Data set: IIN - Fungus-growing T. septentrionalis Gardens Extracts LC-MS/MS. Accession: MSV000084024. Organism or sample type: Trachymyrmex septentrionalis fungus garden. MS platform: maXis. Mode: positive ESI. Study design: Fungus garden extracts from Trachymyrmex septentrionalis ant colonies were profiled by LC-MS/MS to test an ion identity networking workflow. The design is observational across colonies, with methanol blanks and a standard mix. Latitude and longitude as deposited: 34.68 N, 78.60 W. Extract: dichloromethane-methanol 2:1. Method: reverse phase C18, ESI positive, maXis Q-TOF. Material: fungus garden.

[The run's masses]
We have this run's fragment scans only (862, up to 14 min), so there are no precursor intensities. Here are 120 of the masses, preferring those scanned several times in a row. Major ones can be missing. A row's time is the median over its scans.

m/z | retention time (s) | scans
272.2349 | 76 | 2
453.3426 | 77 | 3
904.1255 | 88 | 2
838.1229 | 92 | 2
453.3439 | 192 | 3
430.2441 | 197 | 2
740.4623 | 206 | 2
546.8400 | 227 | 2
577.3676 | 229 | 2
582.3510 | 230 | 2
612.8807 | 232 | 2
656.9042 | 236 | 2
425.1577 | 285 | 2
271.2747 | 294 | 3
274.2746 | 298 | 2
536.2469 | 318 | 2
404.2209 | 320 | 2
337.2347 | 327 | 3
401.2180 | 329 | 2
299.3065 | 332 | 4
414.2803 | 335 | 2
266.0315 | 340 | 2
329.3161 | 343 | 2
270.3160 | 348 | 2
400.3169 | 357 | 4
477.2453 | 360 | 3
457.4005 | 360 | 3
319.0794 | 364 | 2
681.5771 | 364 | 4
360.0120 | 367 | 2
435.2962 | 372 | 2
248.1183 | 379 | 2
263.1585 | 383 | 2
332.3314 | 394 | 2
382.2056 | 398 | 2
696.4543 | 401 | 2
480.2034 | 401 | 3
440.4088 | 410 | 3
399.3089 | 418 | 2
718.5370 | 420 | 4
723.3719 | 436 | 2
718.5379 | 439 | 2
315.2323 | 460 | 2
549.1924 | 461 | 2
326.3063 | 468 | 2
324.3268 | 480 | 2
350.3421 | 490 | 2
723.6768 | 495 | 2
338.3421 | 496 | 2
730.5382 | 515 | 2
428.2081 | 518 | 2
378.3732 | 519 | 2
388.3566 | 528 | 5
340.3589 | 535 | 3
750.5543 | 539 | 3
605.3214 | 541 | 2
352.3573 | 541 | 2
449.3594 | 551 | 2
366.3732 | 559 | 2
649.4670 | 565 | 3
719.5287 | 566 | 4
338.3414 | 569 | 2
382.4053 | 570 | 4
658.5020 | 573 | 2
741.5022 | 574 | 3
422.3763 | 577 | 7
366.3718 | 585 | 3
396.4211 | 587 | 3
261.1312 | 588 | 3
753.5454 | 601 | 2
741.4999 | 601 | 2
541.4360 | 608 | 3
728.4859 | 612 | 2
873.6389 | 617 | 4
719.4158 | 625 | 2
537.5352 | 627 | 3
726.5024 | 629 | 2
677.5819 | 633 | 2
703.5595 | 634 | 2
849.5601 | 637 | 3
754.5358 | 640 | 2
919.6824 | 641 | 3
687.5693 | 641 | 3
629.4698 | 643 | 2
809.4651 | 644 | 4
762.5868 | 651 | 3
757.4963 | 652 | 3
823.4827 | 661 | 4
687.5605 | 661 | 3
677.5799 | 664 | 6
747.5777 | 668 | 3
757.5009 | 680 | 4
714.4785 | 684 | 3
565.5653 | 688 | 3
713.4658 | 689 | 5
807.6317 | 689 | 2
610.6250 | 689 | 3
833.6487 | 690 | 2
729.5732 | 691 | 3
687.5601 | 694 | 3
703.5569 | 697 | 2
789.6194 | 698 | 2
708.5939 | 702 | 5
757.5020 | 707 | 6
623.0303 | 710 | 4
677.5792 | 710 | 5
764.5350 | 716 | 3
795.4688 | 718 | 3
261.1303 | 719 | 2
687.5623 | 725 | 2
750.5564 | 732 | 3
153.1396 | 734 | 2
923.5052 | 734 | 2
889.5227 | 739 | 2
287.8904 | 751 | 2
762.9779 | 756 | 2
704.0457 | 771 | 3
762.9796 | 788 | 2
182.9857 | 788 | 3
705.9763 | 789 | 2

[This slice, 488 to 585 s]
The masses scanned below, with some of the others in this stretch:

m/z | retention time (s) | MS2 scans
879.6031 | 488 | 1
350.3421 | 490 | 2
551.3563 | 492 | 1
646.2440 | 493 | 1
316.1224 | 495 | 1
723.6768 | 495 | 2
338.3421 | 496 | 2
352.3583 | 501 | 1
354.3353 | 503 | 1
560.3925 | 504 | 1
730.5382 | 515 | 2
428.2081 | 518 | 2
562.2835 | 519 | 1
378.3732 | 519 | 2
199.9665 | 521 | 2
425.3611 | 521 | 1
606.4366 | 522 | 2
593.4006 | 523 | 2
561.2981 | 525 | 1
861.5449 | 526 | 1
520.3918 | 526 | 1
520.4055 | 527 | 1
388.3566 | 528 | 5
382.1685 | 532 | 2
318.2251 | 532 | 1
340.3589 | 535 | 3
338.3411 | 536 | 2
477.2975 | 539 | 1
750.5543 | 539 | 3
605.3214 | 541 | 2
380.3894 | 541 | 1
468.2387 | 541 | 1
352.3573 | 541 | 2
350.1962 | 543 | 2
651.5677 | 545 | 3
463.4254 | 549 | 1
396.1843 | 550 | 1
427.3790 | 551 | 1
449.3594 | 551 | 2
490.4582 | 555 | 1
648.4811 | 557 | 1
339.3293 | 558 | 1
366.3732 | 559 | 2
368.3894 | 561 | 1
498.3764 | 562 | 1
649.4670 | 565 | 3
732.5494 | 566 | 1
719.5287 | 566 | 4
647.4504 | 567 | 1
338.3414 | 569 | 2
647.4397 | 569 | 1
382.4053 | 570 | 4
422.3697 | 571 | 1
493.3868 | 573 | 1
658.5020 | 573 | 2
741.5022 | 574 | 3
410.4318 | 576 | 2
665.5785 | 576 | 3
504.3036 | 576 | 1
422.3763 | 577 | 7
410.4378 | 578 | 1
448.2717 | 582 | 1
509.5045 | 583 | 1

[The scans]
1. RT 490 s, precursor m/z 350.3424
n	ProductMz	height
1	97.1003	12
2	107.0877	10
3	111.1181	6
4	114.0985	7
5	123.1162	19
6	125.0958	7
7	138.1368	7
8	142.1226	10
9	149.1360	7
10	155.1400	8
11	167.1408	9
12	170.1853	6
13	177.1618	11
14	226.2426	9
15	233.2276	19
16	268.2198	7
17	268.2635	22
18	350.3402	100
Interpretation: Tentative composition C23H44NO+. A better scan would help confirm this.

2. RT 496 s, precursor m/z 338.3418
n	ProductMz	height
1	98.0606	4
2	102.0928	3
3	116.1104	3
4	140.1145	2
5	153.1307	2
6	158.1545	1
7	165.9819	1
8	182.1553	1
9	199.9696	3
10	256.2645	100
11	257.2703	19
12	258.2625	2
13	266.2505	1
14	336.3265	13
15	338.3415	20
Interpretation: Likely N-cyclohexylhexadecanamide, CCCCCCCCCCCCCCCC(=O)NC1CCCCC1 or a close isomer (C22H43NO, [M+H]+). Likely class: Fatty Acyls.
Assigned peaks: 338.3415: C22H44NO+ (precursor); 256.2645: C16H34NO+ loss of C6H10

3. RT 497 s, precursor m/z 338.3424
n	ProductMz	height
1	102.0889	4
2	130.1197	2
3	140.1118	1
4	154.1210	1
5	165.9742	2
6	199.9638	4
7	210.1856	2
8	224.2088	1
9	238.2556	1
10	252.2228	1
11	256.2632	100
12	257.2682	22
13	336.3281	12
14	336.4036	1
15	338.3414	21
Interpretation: [M+H]+ of C22H43NO; a weak lead is N-cyclohexylhexadecanamide, CCCCCCCCCCCCCCCC(=O)NC1CCCCC1 or something close to it. A better scan would help confirm this.
Assigned peaks: 338.3414: C22H44NO+ (precursor); 256.2632: C16H34NO+ loss of C6H10

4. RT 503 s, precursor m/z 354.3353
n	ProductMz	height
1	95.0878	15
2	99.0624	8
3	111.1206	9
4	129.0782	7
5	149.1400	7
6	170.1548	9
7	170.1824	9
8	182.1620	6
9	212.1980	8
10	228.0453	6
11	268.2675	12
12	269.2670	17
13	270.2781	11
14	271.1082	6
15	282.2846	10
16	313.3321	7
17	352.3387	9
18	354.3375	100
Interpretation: By mass alone: 170.1548 C10H20NO+, 149.1400 C5H17N4O+.

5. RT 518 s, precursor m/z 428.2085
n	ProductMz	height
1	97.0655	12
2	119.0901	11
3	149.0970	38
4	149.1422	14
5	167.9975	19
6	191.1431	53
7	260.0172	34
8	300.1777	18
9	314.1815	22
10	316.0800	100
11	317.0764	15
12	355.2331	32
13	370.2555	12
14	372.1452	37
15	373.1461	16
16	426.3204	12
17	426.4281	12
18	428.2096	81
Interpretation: Likely formula C25H33NOS2 ([M+H]+, ion C25H34NOS2+). Likely class: Benzothiazoles. A better scan would help confirm this.
Assigned peaks: 428.2096: C25H34NOS2+ (precursor); 372.1452: C21H26NOS2+ loss of C4H8; 316.0800: C17H18NOS2+; 300.1777: C19H26NS+; 191.1431: C13H19O+; 149.0970: C10H13O+; 119.0901: C6H15S+; 97.0655: C6H9O+

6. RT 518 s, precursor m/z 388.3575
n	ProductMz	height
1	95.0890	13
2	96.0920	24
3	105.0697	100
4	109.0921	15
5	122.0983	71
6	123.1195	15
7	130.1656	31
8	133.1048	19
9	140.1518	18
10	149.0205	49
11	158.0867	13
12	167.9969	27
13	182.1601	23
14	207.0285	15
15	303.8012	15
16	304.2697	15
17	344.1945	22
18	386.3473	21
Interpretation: Likely formula C26H45NO ([M+H]+, ion C26H46NO+). Much of the strong signal is not assigned to this ion.

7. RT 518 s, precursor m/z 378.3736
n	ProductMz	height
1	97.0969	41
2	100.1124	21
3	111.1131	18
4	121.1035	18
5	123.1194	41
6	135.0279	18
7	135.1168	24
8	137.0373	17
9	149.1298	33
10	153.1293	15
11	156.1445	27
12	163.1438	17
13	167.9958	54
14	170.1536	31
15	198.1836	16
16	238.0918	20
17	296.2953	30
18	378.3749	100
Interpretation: Tentative composition C25H48NO+. A better scan would help confirm this. Much of the strong signal is not assigned to this ion.

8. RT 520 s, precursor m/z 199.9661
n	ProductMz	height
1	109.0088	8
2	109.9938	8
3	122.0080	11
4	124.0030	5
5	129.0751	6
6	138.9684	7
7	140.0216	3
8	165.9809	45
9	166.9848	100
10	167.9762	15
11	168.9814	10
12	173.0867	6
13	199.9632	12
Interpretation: Likely formula C7H5NS3 ([M+H]+, ion C7H6NS3+). A better scan would help confirm this.
Candidates for C7H5NS3 [M+H]+, with the chance of each: 2-(disulfanyl)-1,3-benzothiazole, SSc1nc2ccccc2s1, p=0.34; not listed, p=0.66

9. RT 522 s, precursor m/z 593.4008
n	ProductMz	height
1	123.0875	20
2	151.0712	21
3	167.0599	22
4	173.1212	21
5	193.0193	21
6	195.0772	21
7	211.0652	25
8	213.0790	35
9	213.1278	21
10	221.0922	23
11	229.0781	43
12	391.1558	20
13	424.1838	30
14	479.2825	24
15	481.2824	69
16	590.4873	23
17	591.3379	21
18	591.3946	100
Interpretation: The ion is C32H58NaO8+. A better scan would help confirm this.

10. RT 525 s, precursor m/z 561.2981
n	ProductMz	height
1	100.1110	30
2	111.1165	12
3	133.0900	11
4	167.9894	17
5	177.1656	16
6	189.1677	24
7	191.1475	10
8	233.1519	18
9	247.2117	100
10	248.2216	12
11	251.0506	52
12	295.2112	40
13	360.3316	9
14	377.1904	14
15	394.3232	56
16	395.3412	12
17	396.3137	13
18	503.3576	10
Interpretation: By mass alone: 111.1165 C8H15+, 100.1110 C6H14N+.

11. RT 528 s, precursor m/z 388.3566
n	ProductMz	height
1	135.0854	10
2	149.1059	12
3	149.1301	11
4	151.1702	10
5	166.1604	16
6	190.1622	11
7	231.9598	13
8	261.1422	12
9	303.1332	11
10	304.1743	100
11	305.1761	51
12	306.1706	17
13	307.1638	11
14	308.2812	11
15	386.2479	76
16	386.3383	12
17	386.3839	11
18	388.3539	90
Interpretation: Tentative composition C26H46NO+. A better scan would help confirm this. Much of the strong signal is not assigned to this ion.

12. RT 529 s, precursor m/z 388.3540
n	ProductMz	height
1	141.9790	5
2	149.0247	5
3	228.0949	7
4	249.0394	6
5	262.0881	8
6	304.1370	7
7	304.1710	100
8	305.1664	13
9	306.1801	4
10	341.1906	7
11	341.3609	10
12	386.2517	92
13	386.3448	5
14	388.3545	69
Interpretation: Tentative composition C26H46NO+. A better scan would help confirm this. Much of the strong signal is not assigned to this ion.

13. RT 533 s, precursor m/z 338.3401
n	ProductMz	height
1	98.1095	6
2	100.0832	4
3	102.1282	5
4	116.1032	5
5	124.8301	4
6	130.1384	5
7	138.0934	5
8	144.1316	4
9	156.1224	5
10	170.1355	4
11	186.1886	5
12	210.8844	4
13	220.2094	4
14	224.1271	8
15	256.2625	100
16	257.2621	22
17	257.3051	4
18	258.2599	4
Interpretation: [M+H]+ of C22H43NO; a weak lead is N-cyclohexylhexadecanamide, CCCCCCCCCCCCCCCC(=O)NC1CCCCC1 or something close to it. A better scan would help confirm this.
Assigned peaks: 256.2625: C16H34NO+ loss of C6H10; 102.1282: C6H16N+

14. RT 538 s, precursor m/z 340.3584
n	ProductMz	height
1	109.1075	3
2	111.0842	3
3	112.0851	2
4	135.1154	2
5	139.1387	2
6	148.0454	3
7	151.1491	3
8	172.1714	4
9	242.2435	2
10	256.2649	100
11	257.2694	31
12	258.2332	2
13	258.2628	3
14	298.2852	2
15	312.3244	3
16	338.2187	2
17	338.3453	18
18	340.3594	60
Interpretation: Likely formula C22H45NO ([M+H]+, ion C22H46NO+). A better scan would help confirm this.
Assigned peaks: 340.3594: C22H46NO+ (precursor); 256.2649: C16H34NO+ loss of C6H12
Candidates for C22H45NO [M+H]+, with the chance of each: N-hexylhexadecanamide, CCCCCCCCCCCCCCCC(=O)NCCCCCC, p=0.37; not listed, p=0.63

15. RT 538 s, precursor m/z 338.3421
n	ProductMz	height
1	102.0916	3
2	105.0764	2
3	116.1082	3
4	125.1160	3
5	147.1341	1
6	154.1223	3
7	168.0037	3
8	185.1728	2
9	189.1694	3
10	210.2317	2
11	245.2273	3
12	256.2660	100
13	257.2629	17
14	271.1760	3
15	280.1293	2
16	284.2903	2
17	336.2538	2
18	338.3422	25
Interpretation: The ion is C22H44NO+. A better scan would help confirm this.

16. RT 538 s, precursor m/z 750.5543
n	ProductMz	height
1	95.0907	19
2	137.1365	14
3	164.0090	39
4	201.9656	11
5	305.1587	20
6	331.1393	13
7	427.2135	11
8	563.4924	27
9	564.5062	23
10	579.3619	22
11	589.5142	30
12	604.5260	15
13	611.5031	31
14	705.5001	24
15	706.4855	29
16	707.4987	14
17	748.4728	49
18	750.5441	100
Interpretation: Precursor loses C2H7N to 705.5001.

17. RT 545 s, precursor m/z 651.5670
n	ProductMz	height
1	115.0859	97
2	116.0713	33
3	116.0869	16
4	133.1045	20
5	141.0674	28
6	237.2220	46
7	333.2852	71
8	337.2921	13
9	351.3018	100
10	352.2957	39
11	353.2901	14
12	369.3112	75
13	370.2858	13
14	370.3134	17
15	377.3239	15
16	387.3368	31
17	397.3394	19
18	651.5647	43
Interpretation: Tentative composition C39H75N2O5+. A better scan would help confirm this.
Assigned peaks: 651.5647: C39H75N2O5+ (precursor); 397.3394: C23H45N2O3+; 377.3239: C21H45O5+; 369.3112: C21H41N2O3+; 237.2220: C16H29O+; 116.0713: C5H10NO2+; 115.0859: C5H11N2O+
Candidates for C39H74N2O5 [M+H]+, with the chance of each: CCCCCCCCC=CCCCCCCCC(=O)OC(CCCCCCCCCCCCC)CC(=O)NC(CCCN)C(=O)O (in silico), p=0.06; CCCCCCCCC=CCCCCCCCC(=O)OC(CCCCCCCC)CCCCCCC(=O)NC(CCCN)C(=O)O, p=0.04; not listed, p=0.90

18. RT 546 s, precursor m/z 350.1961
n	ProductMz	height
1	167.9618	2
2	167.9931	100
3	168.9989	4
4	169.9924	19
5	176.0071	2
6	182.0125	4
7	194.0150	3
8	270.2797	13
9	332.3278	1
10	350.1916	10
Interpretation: Likely formula C20H31NS2 ([M+H]+, ion C20H32NS2+). Likely class: Benzothiazoles. A better scan would help confirm this.
Assigned peaks: 167.9931: C7H6NS2+
Candidates for C20H31NS2 [M+H]+, with the chance of each: CCCCCCCCCCCCCSc1nc2ccccc2s1 (in silico), p=0.11; not listed, p=0.89

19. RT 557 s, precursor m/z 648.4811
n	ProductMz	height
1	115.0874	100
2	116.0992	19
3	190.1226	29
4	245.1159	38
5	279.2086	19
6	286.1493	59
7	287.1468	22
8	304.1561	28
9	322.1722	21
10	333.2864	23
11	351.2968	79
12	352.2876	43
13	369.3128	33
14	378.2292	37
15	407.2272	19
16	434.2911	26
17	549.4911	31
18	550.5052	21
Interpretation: Precursor loses H3PO4 to 550.5052. By mass alone: 115.0874 C5H11N2O+.

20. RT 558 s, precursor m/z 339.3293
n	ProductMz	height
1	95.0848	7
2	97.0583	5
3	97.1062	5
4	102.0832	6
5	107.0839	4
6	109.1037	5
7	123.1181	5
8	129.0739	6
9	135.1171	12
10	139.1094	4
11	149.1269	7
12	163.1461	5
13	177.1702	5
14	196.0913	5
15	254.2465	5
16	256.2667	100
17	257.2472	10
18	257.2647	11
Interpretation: By mass alone: 135.1171 C10H15+, 123.1181 C9H15+.

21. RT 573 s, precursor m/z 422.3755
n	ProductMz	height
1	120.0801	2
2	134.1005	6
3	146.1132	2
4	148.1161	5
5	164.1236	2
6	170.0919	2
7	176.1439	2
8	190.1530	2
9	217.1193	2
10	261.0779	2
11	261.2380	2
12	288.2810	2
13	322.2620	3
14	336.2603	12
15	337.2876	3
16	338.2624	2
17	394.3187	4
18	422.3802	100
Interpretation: Tentative composition C30H48N+. A better scan would help confirm this.

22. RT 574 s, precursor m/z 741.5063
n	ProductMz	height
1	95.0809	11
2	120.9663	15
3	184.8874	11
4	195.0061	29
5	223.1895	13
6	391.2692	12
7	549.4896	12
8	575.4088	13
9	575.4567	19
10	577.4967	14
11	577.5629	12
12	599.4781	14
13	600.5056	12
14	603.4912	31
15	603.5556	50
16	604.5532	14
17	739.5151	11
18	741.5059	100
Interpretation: Tentative composition C41H74O9P+. A better scan would help confirm this.

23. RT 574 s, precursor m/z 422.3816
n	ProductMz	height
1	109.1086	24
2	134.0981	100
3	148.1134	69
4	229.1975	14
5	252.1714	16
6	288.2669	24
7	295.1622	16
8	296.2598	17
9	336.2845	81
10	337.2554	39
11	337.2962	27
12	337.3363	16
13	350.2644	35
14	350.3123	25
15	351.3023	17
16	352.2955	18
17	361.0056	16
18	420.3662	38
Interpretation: Tentative composition C30H48N+. A better scan would help confirm this.

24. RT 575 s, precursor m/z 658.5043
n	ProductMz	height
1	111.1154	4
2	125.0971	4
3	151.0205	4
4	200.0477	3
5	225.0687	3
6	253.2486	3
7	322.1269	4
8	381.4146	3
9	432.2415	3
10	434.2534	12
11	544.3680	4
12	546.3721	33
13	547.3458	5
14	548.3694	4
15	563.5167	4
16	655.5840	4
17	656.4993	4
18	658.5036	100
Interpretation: By mass alone: 125.0971 C8H13O+, 111.1154 C8H15+.

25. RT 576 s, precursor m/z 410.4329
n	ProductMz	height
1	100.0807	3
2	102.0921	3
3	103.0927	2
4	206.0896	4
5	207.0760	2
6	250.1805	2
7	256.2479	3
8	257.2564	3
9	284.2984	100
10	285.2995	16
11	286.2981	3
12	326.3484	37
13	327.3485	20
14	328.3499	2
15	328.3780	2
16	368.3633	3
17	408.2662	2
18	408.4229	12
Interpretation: The ion is C27H56NO+. A better scan would help confirm this. Much of the strong signal is not assigned to this ion.

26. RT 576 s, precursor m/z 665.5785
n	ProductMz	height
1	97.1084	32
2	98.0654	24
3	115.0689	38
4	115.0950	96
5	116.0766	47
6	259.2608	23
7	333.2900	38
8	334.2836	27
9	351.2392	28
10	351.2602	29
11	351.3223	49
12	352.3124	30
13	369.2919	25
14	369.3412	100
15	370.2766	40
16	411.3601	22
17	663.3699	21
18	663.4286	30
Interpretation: Tentative composition C40H77N2O5+. A better scan would help confirm this.

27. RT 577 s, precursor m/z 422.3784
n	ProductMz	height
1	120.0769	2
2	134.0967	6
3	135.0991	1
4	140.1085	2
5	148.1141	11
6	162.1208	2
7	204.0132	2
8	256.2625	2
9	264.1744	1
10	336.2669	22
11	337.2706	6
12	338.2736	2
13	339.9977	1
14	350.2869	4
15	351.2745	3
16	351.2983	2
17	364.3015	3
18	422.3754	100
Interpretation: Tentative composition C30H48N+.
Assigned peaks: 422.3754: C30H48N+ (precursor); 364.3015: C26H38N+ loss of C4H10; 350.2869: C25H36N+ loss of C5H12; 336.2669: C24H34N+ loss of C6H14; 134.0967: C9H12N+

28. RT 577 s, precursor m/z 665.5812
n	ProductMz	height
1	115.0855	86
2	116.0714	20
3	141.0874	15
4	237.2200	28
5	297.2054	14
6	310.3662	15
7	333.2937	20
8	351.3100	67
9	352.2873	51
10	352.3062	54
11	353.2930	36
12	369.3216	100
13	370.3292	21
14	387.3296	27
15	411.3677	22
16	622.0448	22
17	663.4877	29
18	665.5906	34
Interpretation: Tentative composition C40H77N2O5+. The call may need more than this one scan.
Assigned peaks: 370.3292: C22H44NO3+; 353.2930: C24H37N2+; 297.2054: C17H29O4+; 237.2200: C16H29O+; 116.0714: C5H10NO2+; 115.0855: C5H11N2O+
Candidates for C40H76N2O5 [M+H]+, with the chance of each: CCCCCCCCCCCCCC(CC(=O)NC(CCCN)C(=O)O)OC(=O)CCCCCCCCCC1CC1CCCCCC, p=0.12; CCCCCCCCCC=CCCCCCCCC(=O)OC(CCCCCCCC)CCCCCCC(=O)NC(CCCN)C(=O)O, p=0.06; not listed, p=0.82

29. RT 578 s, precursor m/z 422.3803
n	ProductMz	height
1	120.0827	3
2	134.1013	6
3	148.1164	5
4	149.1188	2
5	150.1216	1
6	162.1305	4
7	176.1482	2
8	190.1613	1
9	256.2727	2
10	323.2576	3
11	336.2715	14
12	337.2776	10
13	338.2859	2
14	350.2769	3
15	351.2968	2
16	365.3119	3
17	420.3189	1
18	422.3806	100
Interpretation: Tentative composition C30H48N+. A better scan would help confirm this.

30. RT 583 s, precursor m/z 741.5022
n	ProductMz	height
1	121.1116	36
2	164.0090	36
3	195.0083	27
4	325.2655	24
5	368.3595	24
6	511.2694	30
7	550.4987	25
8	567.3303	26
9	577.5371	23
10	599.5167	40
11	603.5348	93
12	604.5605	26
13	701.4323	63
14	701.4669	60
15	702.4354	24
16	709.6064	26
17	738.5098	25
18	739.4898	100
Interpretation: Tentative composition C41H74O9P+. A better scan would help confirm this.

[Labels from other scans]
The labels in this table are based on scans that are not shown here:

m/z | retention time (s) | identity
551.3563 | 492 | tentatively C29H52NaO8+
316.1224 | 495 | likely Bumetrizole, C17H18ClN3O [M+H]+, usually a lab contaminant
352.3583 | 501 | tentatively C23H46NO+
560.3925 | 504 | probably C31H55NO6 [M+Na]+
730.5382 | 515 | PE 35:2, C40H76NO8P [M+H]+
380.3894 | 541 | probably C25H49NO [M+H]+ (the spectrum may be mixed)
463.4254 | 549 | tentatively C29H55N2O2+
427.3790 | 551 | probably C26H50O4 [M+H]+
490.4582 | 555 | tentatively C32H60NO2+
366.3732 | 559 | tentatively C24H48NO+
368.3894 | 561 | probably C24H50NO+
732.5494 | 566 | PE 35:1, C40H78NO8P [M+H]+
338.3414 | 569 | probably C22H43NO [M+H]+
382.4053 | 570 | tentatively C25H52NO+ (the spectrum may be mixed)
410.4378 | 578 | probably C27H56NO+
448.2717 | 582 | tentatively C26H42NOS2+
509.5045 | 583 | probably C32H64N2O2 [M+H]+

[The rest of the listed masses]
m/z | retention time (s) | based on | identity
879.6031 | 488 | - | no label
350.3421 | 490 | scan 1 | tentatively C23H44NO+
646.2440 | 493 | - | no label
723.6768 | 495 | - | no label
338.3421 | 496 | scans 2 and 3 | likely N-cyclohexylhexadecanamide or an isomer, C22H43NO [M+H]+, usually a lab contaminant
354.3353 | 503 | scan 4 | no label
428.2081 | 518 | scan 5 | probably C25H33NOS2 [M+H]+
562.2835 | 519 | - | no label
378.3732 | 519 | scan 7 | tentatively C25H48NO+ (the spectrum may be mixed)
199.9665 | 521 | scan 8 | probably C7H5NS3 [M+H]+
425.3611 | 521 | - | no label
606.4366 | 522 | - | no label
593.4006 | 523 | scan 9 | probably C32H58NaO8+
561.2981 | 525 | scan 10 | no label
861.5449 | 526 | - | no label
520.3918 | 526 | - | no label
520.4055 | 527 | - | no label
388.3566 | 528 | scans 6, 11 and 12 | probably C26H45NO [M+H]+ (the spectrum may be mixed)
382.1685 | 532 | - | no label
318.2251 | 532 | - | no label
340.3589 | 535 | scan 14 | probably C22H45NO [M+H]+
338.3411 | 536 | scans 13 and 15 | tentatively N-cyclohexylhexadecanamide or an isomer, C22H43NO [M+H]+, usually a lab contaminant
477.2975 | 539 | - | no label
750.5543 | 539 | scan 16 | no label
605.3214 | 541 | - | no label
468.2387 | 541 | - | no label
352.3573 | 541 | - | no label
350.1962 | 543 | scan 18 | probably C20H31NS2 [M+H]+
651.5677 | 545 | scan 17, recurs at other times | tentatively C39H75N2O5+ (perhaps background, or a peak's tail)
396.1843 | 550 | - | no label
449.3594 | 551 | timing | probably [M+Na]+ of the molecule that gives 427.3790 (C26H50O4)
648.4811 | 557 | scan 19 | no label
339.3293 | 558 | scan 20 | no label
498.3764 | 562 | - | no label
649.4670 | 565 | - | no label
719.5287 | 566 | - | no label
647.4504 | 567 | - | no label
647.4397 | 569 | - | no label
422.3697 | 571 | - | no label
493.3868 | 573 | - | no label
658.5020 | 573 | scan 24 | no label
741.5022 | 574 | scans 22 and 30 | tentatively C41H74O9P+
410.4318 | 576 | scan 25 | probably C27H56NO+ (the spectrum may be mixed)
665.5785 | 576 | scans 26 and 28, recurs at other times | tentatively C40H77N2O5+ (perhaps background, or a peak's tail)
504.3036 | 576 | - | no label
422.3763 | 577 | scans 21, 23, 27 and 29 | tentatively C30H48N+

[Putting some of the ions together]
- At 551 s, 2 masses probably come from one molecule, C26H50O4: 427.3790 [M+H]+ and 449.3594 [M+Na]+.